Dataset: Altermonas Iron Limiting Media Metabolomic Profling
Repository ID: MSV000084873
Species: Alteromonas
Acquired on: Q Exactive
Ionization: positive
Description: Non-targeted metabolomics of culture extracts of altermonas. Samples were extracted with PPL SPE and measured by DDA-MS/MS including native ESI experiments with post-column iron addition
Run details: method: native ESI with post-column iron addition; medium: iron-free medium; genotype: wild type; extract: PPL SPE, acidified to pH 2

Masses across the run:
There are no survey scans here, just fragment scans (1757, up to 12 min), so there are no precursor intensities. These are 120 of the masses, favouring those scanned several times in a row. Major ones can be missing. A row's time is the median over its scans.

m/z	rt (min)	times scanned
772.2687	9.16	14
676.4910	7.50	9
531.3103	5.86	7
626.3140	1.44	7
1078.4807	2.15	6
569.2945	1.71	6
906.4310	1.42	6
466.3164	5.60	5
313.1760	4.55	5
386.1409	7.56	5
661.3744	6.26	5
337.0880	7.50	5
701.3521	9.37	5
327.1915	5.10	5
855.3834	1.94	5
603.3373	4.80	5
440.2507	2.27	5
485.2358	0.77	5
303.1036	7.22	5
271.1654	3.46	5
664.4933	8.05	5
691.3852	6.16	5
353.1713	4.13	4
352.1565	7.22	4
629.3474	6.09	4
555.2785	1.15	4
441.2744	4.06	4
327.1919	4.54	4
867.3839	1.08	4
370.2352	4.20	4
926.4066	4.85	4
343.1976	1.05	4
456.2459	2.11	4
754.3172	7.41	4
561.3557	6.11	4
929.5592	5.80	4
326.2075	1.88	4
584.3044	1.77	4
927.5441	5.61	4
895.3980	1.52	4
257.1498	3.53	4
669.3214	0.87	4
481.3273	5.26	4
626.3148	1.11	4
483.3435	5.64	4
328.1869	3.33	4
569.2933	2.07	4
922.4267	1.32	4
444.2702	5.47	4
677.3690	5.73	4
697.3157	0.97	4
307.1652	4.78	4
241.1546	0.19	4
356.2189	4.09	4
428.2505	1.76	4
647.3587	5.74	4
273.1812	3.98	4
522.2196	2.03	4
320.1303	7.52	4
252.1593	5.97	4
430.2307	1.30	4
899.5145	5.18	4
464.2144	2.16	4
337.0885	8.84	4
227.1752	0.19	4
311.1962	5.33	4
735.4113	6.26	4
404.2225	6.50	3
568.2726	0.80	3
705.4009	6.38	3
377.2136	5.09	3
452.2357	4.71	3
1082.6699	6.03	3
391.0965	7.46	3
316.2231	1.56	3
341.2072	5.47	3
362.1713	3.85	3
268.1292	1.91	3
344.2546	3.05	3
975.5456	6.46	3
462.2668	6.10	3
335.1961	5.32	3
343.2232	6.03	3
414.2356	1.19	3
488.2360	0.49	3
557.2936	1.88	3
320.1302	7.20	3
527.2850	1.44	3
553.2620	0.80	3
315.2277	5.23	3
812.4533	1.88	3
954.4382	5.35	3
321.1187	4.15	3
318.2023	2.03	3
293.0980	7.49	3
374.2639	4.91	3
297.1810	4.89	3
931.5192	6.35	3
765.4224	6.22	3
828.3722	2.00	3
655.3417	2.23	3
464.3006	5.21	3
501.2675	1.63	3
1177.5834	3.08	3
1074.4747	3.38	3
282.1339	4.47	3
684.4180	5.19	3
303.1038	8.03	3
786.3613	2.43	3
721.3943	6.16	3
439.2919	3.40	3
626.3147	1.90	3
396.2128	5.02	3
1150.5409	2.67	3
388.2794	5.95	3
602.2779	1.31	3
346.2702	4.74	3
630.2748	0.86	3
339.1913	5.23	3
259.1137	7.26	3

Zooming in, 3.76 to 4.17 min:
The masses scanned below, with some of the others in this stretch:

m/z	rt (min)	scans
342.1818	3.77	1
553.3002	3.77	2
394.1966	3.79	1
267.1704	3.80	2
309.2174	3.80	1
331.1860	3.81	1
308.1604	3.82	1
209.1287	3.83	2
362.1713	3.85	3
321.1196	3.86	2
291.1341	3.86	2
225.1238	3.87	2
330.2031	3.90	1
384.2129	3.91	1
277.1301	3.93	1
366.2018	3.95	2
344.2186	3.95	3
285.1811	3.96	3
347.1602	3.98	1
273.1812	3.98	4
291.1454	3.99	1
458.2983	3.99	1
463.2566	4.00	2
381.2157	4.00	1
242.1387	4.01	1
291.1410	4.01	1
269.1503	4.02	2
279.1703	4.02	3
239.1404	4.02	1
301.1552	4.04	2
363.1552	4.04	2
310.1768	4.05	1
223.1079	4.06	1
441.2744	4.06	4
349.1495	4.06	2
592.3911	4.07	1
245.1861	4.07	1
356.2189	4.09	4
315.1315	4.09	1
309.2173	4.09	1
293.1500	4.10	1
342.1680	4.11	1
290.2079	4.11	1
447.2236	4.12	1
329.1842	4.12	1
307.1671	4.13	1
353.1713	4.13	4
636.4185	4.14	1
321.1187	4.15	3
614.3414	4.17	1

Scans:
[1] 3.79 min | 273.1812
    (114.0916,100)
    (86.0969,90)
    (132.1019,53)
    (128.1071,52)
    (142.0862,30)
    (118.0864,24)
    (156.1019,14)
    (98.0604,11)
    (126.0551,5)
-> Ion C13H25N2O4+, likely [M+H]+ of C13H24N2O4; structure open.
Fragment ions: 156.1019 = C8H14NO2+; 142.0862 = C7H12NO2+; 132.1019 = C6H14NO2+; 128.1071 = C7H14NO+; 126.0551 = C6H8NO2+; 118.0864 = C5H12NO2+; 114.0916 = C6H12NO+; 98.0604 = C5H8NO+; 86.0969 = C5H12N+
Structure candidates for C13H24N2O4 [M+H]+, most likely first: CC(=O)NC(CC(C)C)C(=O)NC(C(=O)O)C(C)C (5%); CCC(C)C(NC(C)=O)C(=O)NC(C(=O)O)C(C)C (in silico) (5%); CC(=O)NC(C(=O)NC(CC(C)C)C(=O)O)C(C)C (4%); none of these (86%)

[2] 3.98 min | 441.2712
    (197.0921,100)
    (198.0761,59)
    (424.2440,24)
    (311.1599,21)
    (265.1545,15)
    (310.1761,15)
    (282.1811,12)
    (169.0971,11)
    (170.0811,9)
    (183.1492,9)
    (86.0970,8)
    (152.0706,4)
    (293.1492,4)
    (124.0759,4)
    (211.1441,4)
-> Ion C21H37N4O6+, likely [M+H]+ of C21H36N4O6; structure open. Class: Carboxylic acids and derivatives.
Fragment ions: 424.2440 = C21H34N3O6+; 311.1599 = C15H23N2O5+; 310.1761 = C15H24N3O4+; 293.1492 = C15H21N2O4+; 282.1811 = C14H24N3O3+; 265.1545 = C14H21N2O3+; 211.1441 = C11H19N2O2+; 198.0761 = C9H12NO4+; 197.0921 = C9H13N2O3+; 183.1492 = C10H19N2O+; 170.0811 = C8H12NO3+; 169.0971 = C8H13N2O2+; 152.0706 = C8H10NO2+; 124.0759 = C7H10NO+; 86.0970 = C5H12N+

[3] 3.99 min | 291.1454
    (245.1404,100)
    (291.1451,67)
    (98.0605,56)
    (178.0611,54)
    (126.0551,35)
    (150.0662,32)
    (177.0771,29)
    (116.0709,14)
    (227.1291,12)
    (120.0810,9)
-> Ion C14H19N4O3+, likely [M+H]+ of C14H18N4O3; structure open.
Fragment ions: 291.1451 = C14H19N4O3+ (precursor); 245.1404 = C13H17N4O+; 227.1291 = C13H15N4+; 178.0611 = C8H8N3O2+; 177.0771 = C8H9N4O+; 150.0662 = C7H8N3O+; 126.0551 = C6H8NO2+; 120.0810 = C8H10N+; 116.0709 = C5H10NO2+; 98.0605 = C5H8NO+

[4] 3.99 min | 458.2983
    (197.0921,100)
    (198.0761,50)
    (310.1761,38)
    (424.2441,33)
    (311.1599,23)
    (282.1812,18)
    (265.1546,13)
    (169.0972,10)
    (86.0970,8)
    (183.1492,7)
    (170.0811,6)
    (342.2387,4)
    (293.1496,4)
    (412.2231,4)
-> Best ion formula, uncertain: C21H40N5O6+.
Fragment ions: 342.2387 = C17H32N3O4+; 311.1599 = C15H23N2O5+; 310.1761 = C15H24N3O4+; 282.1812 = C14H24N3O3+; 265.1546 = C14H21N2O3+; 198.0761 = C9H12NO4+; 197.0921 = C9H13N2O3+; 183.1492 = C10H19N2O+; 170.0811 = C8H12NO3+; 169.0972 = C8H13N2O2+; 86.0970 = C5H12N+

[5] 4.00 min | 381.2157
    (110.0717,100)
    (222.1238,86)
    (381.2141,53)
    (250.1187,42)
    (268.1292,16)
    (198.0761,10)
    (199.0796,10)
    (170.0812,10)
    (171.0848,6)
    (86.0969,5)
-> Ion C18H29N4O5+, likely [M+H]+ of C18H28N4O5; structure open. Class: Carboxylic acids and derivatives.
Fragment ions: 381.2141 = C18H29N4O5+ (precursor); 268.1292 = C12H18N3O4+; 250.1187 = C12H16N3O3+; 222.1238 = C11H16N3O2+; 198.0761 = C9H12NO4+; 170.0812 = C8H12NO3+; 110.0717 = C5H8N3+; 86.0969 = C5H12N+

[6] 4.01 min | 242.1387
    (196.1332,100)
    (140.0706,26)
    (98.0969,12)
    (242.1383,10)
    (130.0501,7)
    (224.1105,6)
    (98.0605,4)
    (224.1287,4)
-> Ion C12H20NO4+, likely [M+H]+ of C12H19NO4; structure open. Class: Carboxylic acids and derivatives.
Fragment ions: 242.1383 = C12H20NO4+ (precursor); 224.1287 = C12H18NO3+; 196.1332 = C11H18NO2+; 140.0706 = C7H10NO2+; 130.0501 = C5H8NO3+; 98.0969 = C6H12N+; 98.0605 = C5H8NO+
Structure candidates for C12H19NO4 [M+H]+, most likely first: 2-(3-ethyl-4-hydroxy-5-oxo-2H-pyrrol-1-yl)hexanoic acid, CCCCC(C(=O)O)N1CC(CC)=C(O)C1=O (5%); 4-methyl-2-(4-methyl-2,6-dioxopiperidin-1-yl)pentanoic acid, CC(C)CC(C(=O)O)N1C(=O)CC(C)CC1=O (5%); 2-(2,7-dioxoazepan-1-yl)-3-methylpentanoic acid, CCC(C)C(C(=O)O)N1C(=O)CCCCC1=O (4%); CC(=O)C1CCC(=O)N1C(CC(C)C)C(=O)O (in silico) (4%); none of these (82%)

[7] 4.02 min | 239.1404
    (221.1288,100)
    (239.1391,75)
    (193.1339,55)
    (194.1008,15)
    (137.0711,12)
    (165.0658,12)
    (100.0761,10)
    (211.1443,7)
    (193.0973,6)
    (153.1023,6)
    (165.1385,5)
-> Ion C12H19N2O3+, likely [M+H]+ of C12H18N2O3; structure open.
Fragment ions: 239.1391 = C12H19N2O3+ (precursor); 221.1288 = C12H17N2O2+; 211.1443 = C11H19N2O2+; 193.1339 = C11H17N2O+; 193.0973 = C10H13N2O2+; 165.1385 = C10H17N2+; 165.0658 = C8H9N2O2+; 153.1023 = C8H13N2O+; 137.0711 = C7H9N2O+; 100.0761 = C5H10NO+

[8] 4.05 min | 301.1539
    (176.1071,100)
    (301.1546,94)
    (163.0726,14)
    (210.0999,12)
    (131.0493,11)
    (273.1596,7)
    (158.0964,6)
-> Ion C17H21N2O3+, likely [M+H]+ of C17H20N2O3; structure open.
Fragment ions: 301.1546 = C17H21N2O3+ (precursor); 273.1596 = C16H21N2O2+; 210.0999 = C10H14N2O3+•; 176.1071 = C11H14NO+; 158.0964 = C11H12N+; 131.0493 = C9H7O+

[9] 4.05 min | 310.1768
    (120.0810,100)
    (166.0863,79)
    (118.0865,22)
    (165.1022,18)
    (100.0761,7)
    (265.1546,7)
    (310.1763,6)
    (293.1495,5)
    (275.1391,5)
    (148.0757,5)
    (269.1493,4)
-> Best ion formula, uncertain: C15H24N3O4+. Class: Carboxylic acids and derivatives. This ion alone may not settle the call.
Fragment ions: 310.1763 = C15H24N3O4+ (precursor); 293.1495 = C15H21N2O4+; 275.1391 = C15H19N2O3+; 269.1493 = C13H21N2O4+; 265.1546 = C14H21N2O3+; 166.0863 = C9H12NO2+; 165.1022 = C9H13N2O+; 148.0757 = C9H10NO+; 120.0810 = C8H10N+; 118.0865 = C5H12NO2+; 100.0761 = C5H10NO+

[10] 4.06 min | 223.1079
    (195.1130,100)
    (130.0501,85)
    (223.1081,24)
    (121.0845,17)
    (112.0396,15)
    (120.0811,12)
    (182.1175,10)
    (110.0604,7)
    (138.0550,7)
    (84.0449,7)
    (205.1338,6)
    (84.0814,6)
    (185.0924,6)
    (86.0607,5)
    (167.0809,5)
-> Best ion formula, uncertain: C11H15N2O3+.
Fragment ions: 223.1081 = C11H15N2O3+ (precursor); 195.1130 = C10H15N2O2+; 185.0924 = C8H13N2O3+; 167.0809 = C8H11N2O2+; 138.0550 = C7H8NO2+; 130.0501 = C5H8NO3+; 120.0811 = C8H10N+; 112.0396 = C5H6NO2+; 110.0604 = C6H8NO+; 86.0607 = C4H8NO+; 84.0814 = C5H10N+; 84.0449 = C4H6NO+

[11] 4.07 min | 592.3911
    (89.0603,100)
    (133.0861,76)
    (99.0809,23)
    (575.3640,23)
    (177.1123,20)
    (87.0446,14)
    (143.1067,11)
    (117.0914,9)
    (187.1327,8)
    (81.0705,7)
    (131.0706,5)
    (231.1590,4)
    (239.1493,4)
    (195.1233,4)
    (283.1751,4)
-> Level 3: related to the [M+NH4]+ ion of dodecaethylene glycol, OCCOCCOCCOCCOCCOCCOCCOCCOCCOCCOCCOCCO, with +C2H4 (+28.0313 Da). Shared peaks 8, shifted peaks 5. So [M+NH4]+ of C26H54O13. The formula is firmer than the structure.
Fragment ions: 575.3640 = C26H55O13+; 177.1123 = C8H17O4+; 133.0861 = C6H13O3+; 131.0706 = C6H11O3+; 117.0914 = C6H13O2+; 89.0603 = C4H9O2+; 87.0446 = C4H7O2+

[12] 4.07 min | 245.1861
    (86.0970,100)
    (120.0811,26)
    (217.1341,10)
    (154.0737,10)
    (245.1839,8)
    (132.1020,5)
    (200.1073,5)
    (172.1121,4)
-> Ion C12H25N2O3+, likely [M+H]+ of C12H24N2O3; structure open. Class: Carboxylic acids and derivatives.
Fragment ions: 245.1839 = C12H25N2O3+ (precursor); 132.1020 = C6H14NO2+; 120.0811 = C8H10N+; 86.0970 = C5H12N+

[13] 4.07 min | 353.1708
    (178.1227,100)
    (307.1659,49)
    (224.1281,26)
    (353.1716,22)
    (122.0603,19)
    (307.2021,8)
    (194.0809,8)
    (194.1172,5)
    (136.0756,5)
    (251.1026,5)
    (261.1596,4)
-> Ion C17H25N2O6+, likely [M+H]+ of C17H24N2O6; structure open. Class: Carboxylic acids and derivatives.
Fragment ions: 353.1716 = C17H25N2O6+ (precursor); 307.1659 = C16H23N2O4+; 261.1596 = C15H21N2O2+; 251.1026 = C12H15N2O4+; 224.1281 = C12H18NO3+; 194.1172 = C11H16NO2+; 194.0809 = C10H12NO3+; 178.1227 = C11H16NO+; 136.0756 = C8H10NO+; 122.0603 = C7H8NO+

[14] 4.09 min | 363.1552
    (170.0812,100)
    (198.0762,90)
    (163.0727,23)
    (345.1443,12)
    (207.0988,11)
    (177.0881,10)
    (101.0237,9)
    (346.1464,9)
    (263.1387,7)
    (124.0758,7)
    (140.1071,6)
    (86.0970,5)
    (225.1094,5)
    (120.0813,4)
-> Ion C18H23N2O6+, likely [M+H]+ of C18H22N2O6; structure open. Class: Carboxylic acids and derivatives.
Fragment ions: 345.1443 = C18H21N2O5+; 263.1387 = C14H19N2O3+; 225.1094 = C7H17N2O6+; 207.0988 = C7H15N2O5+; 198.0762 = C9H12NO4+; 170.0812 = C8H12NO3+; 140.1071 = C8H14NO+; 124.0758 = C7H10NO+; 120.0813 = C8H10N+; 101.0237 = C4H5O3+; 86.0970 = C5H12N+
Structure candidates for C18H22N2O6 [M+H]+, most likely first: O=C(O)CCC(=O)N1CCCC1C(=O)NC(Cc1ccccc1)C(=O)O (in silico) (19%); none of these (81%)

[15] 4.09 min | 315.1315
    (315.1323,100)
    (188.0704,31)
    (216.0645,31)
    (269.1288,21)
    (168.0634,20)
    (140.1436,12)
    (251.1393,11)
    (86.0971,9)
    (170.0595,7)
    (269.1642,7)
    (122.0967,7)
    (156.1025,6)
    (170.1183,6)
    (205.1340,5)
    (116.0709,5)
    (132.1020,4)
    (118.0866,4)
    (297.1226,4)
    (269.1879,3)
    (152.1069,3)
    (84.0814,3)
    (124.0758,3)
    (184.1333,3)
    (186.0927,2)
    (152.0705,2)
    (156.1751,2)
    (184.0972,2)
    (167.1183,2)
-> Ion C15H20N2NaO4+, likely [M+Na]+ of C15H20N2O4; structure open. Class: Carboxylic acids and derivatives.
Fragment ions: 315.1323 = C15H20N2NaO4+ (precursor); 297.1226 = C15H18N2NaO3+; 251.1393 = C13H19N2O3+; 216.0645 = C12H10NO3+; 205.1340 = C12H17N2O+; 188.0704 = C11H10NO2+; 184.1333 = C10H18NO2+; 184.0972 = C9H14NO3+; 170.1183 = C9H16NO2+; 170.0595 = C11H8NO+; 168.0634 = C6H11NNaO3+; 167.1183 = C9H15N2O+; 156.1025 = C8H14NO2+; 152.1069 = C9H14NO+; 152.0705 = C8H10NO2+; 140.1436 = C9H18N+; 132.1020 = C6H14NO2+; 124.0758 = C7H10NO+; 122.0967 = C8H12N+; 118.0866 = C5H12NO2+; 116.0709 = C5H10NO2+; 86.0971 = C5H12N+; 84.0814 = C5H10N+

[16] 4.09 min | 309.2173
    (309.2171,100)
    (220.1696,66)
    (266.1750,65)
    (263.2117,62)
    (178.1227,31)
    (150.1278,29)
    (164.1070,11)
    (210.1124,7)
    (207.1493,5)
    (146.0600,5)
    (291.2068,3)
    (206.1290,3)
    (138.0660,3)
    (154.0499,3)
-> Ion C17H29N2O3+, likely [M+H]+ of C17H28N2O3; structure open. Class: Carboxylic acids and derivatives.
Fragment ions: 309.2171 = C17H29N2O3+ (precursor); 291.2068 = C17H27N2O2+; 266.1750 = C15H24NO3+; 263.2117 = C16H27N2O+; 220.1696 = C14H22NO+; 210.1124 = C11H16NO3+; 207.1493 = C12H19N2O+; 178.1227 = C11H16NO+; 164.1070 = C10H14NO+; 154.0499 = C7H8NO3+; 150.1278 = C10H16N+; 146.0600 = C9H8NO+

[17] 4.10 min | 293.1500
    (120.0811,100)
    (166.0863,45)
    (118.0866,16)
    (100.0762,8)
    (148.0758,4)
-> Elutes with scan 15, and together they fit one molecule, C15H20N2O4, as [M+Na]+ there and [M+H]+ here. That would make the ion C15H21N2O4+.
Fragment ions: 166.0863 = C9H12NO2+; 148.0758 = C9H10NO+; 120.0811 = C8H10N+; 118.0866 = C5H12NO2+; 100.0762 = C5H10NO+
Structure candidates for C15H20N2O4 [M+H]+, most likely first: CC(C)C(NC=O)C(=O)NC(Cc1ccccc1)C(=O)O (in silico) (13%); CC(C)C(NC=O)C(=O)OC(=O)C(N)Cc1ccccc1 (in silico) (3%); none of these (84%)

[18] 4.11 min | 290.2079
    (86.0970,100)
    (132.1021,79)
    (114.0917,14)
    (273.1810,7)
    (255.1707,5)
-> Ion C13H28N3O4+, likely [M+NH4]+ of C13H24N2O4; structure open. Class: Carboxylic acids and derivatives.
Fragment ions: 273.1810 = C13H25N2O4+; 255.1707 = C13H23N2O3+; 132.1021 = C6H14NO2+; 114.0917 = C6H12NO+; 86.0970 = C5H12N+

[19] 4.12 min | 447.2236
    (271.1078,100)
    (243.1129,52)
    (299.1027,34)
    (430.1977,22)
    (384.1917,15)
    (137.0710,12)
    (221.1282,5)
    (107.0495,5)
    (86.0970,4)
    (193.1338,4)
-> Ion formula C22H31N4O6+; adduct and structure open. Class: Carboxylic acids and derivatives.
Fragment ions: 430.1977 = C22H28N3O6+; 384.1917 = C21H26N3O4+; 299.1027 = C16H15N2O4+; 271.1078 = C15H15N2O3+; 243.1129 = C14H15N2O2+; 221.1282 = C12H17N2O2+; 193.1338 = C11H17N2O+; 137.0710 = C7H9N2O+; 107.0495 = C7H7O+; 86.0970 = C5H12N+

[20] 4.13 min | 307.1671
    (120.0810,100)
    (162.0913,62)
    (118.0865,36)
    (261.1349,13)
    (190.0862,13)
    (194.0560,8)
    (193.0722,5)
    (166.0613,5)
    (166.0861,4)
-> Ion C16H23N2O4+, likely [M+H]+ of C16H22N2O4; structure open. Class: Carboxylic acids and derivatives.
Fragment ions: 261.1349 = C15H19NO3+•; 190.0862 = C11H12NO2+; 166.0861 = C9H12NO2+; 162.0913 = C10H12NO+; 120.0810 = C8H10N+; 118.0865 = C5H12NO2+

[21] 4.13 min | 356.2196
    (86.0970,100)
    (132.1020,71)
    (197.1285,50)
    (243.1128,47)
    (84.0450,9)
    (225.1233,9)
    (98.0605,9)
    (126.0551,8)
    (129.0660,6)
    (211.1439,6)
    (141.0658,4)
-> Ion formula C17H30N3O5+; adduct and structure open.
Fragment ions: 243.1128 = C14H15N2O2+; 225.1233 = C11H17N2O3+; 211.1439 = C11H19N2O2+; 197.1285 = C10H17N2O2+; 141.0658 = C6H9N2O2+; 132.1020 = C6H14NO2+; 129.0660 = C5H9N2O2+; 126.0551 = C6H8NO2+; 98.0605 = C5H8NO+; 86.0970 = C5H12N+; 84.0450 = C4H6NO+

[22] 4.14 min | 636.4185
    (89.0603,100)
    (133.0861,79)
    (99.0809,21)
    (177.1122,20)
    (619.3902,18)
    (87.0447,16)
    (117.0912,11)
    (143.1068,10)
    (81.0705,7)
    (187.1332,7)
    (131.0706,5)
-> Ion C28H62NO14+, likely [M+NH4]+ of C28H58O14; structure open.
Fragment ions: 619.3902 = C28H59O14+; 187.1332 = C10H19O3+; 177.1122 = C8H17O4+; 143.1068 = C8H15O2+; 133.0861 = C6H13O3+; 131.0706 = C6H11O3+; 117.0912 = C6H13O2+; 99.0809 = C6H11O+; 89.0603 = C4H9O2+; 87.0447 = C4H7O2+; 81.0705 = C6H9+

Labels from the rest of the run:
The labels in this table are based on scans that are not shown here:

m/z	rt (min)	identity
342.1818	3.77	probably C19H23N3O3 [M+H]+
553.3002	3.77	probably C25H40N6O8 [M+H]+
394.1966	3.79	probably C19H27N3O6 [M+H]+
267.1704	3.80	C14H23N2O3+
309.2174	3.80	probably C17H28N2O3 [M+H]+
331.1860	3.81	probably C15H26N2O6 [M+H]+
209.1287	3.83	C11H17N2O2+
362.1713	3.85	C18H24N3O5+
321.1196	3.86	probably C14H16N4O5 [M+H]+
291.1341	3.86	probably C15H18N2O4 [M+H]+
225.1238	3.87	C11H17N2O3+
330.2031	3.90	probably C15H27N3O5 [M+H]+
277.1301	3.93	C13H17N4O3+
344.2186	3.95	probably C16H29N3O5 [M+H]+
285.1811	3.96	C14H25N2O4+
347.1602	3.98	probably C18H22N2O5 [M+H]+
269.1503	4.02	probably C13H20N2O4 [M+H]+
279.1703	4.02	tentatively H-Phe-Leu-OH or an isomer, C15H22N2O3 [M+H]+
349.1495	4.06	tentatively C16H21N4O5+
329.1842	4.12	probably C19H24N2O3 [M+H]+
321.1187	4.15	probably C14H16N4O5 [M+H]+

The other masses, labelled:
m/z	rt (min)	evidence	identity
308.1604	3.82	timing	probably [M+NH4]+ of the molecule that gives 291.1341 (C15H18N2O4)
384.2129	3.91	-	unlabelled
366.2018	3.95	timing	probably [M+Na]+ of the molecule that gives 344.2186 (C16H29N3O5)
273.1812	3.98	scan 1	probably C13H24N2O4 [M+H]+
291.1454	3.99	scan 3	probably C14H18N4O3 [M+H]+
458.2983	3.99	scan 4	tentatively C21H40N5O6+
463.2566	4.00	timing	probably [M+Na]+ of the molecule that gives 441.2744 (C21H36N4O6)
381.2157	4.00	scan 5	probably C18H28N4O5 [M+H]+
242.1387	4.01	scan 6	probably C12H19NO4 [M+H]+
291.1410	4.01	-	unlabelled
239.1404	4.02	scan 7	probably C12H18N2O3 [M+H]+
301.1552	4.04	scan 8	probably C17H20N2O3 [M+H]+
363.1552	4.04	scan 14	probably C18H22N2O6 [M+H]+
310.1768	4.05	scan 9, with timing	probably [M+NH4]+ of the molecule that gives 293.1500 (C15H20N2O4)
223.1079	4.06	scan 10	tentatively C11H15N2O3+
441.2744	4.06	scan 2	probably C21H36N4O6 [M+H]+
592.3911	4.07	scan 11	probably C26H54O13 [M+NH4]+, in a PEG-type series, so probably a contaminant
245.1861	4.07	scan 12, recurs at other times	probably C12H24N2O3 [M+H]+ (perhaps background, or a peak's tail)
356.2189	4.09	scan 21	C17H30N3O5+
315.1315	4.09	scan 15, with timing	probably [M+Na]+ of the molecule that gives 293.1500 (C15H20N2O4)
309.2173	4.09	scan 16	probably C17H28N2O3 [M+H]+
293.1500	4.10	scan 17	probably C15H20N2O4 [M+H]+
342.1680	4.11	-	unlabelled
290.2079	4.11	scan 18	probably C13H24N2O4 [M+NH4]+
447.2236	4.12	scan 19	C22H31N4O6+
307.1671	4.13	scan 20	probably C16H22N2O4 [M+H]+
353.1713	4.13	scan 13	probably C17H24N2O6 [M+H]+
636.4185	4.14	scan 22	probably C28H58O14 [M+NH4]+, in a PEG-type series, so probably a contaminant
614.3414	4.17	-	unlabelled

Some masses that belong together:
- At 3.86 min, 2 masses probably come from one molecule, C15H18N2O4: 291.1341 [M+H]+ and 308.1604 [M+NH4]+.
- At 3.95 min, 2 masses probably come from one molecule, C16H29N3O5: 344.2186 [M+H]+ and 366.2018 [M+Na]+.
- At 4.06 min, 2 masses probably come from one molecule, C21H36N4O6: 441.2744 [M+H]+ and 463.2566 [M+Na]+.
- At 4.10 min, 3 masses probably come from one molecule, C15H20N2O4: 293.1500 [M+H]+, 315.1315 [M+Na]+ and 310.1768 [M+NH4]+.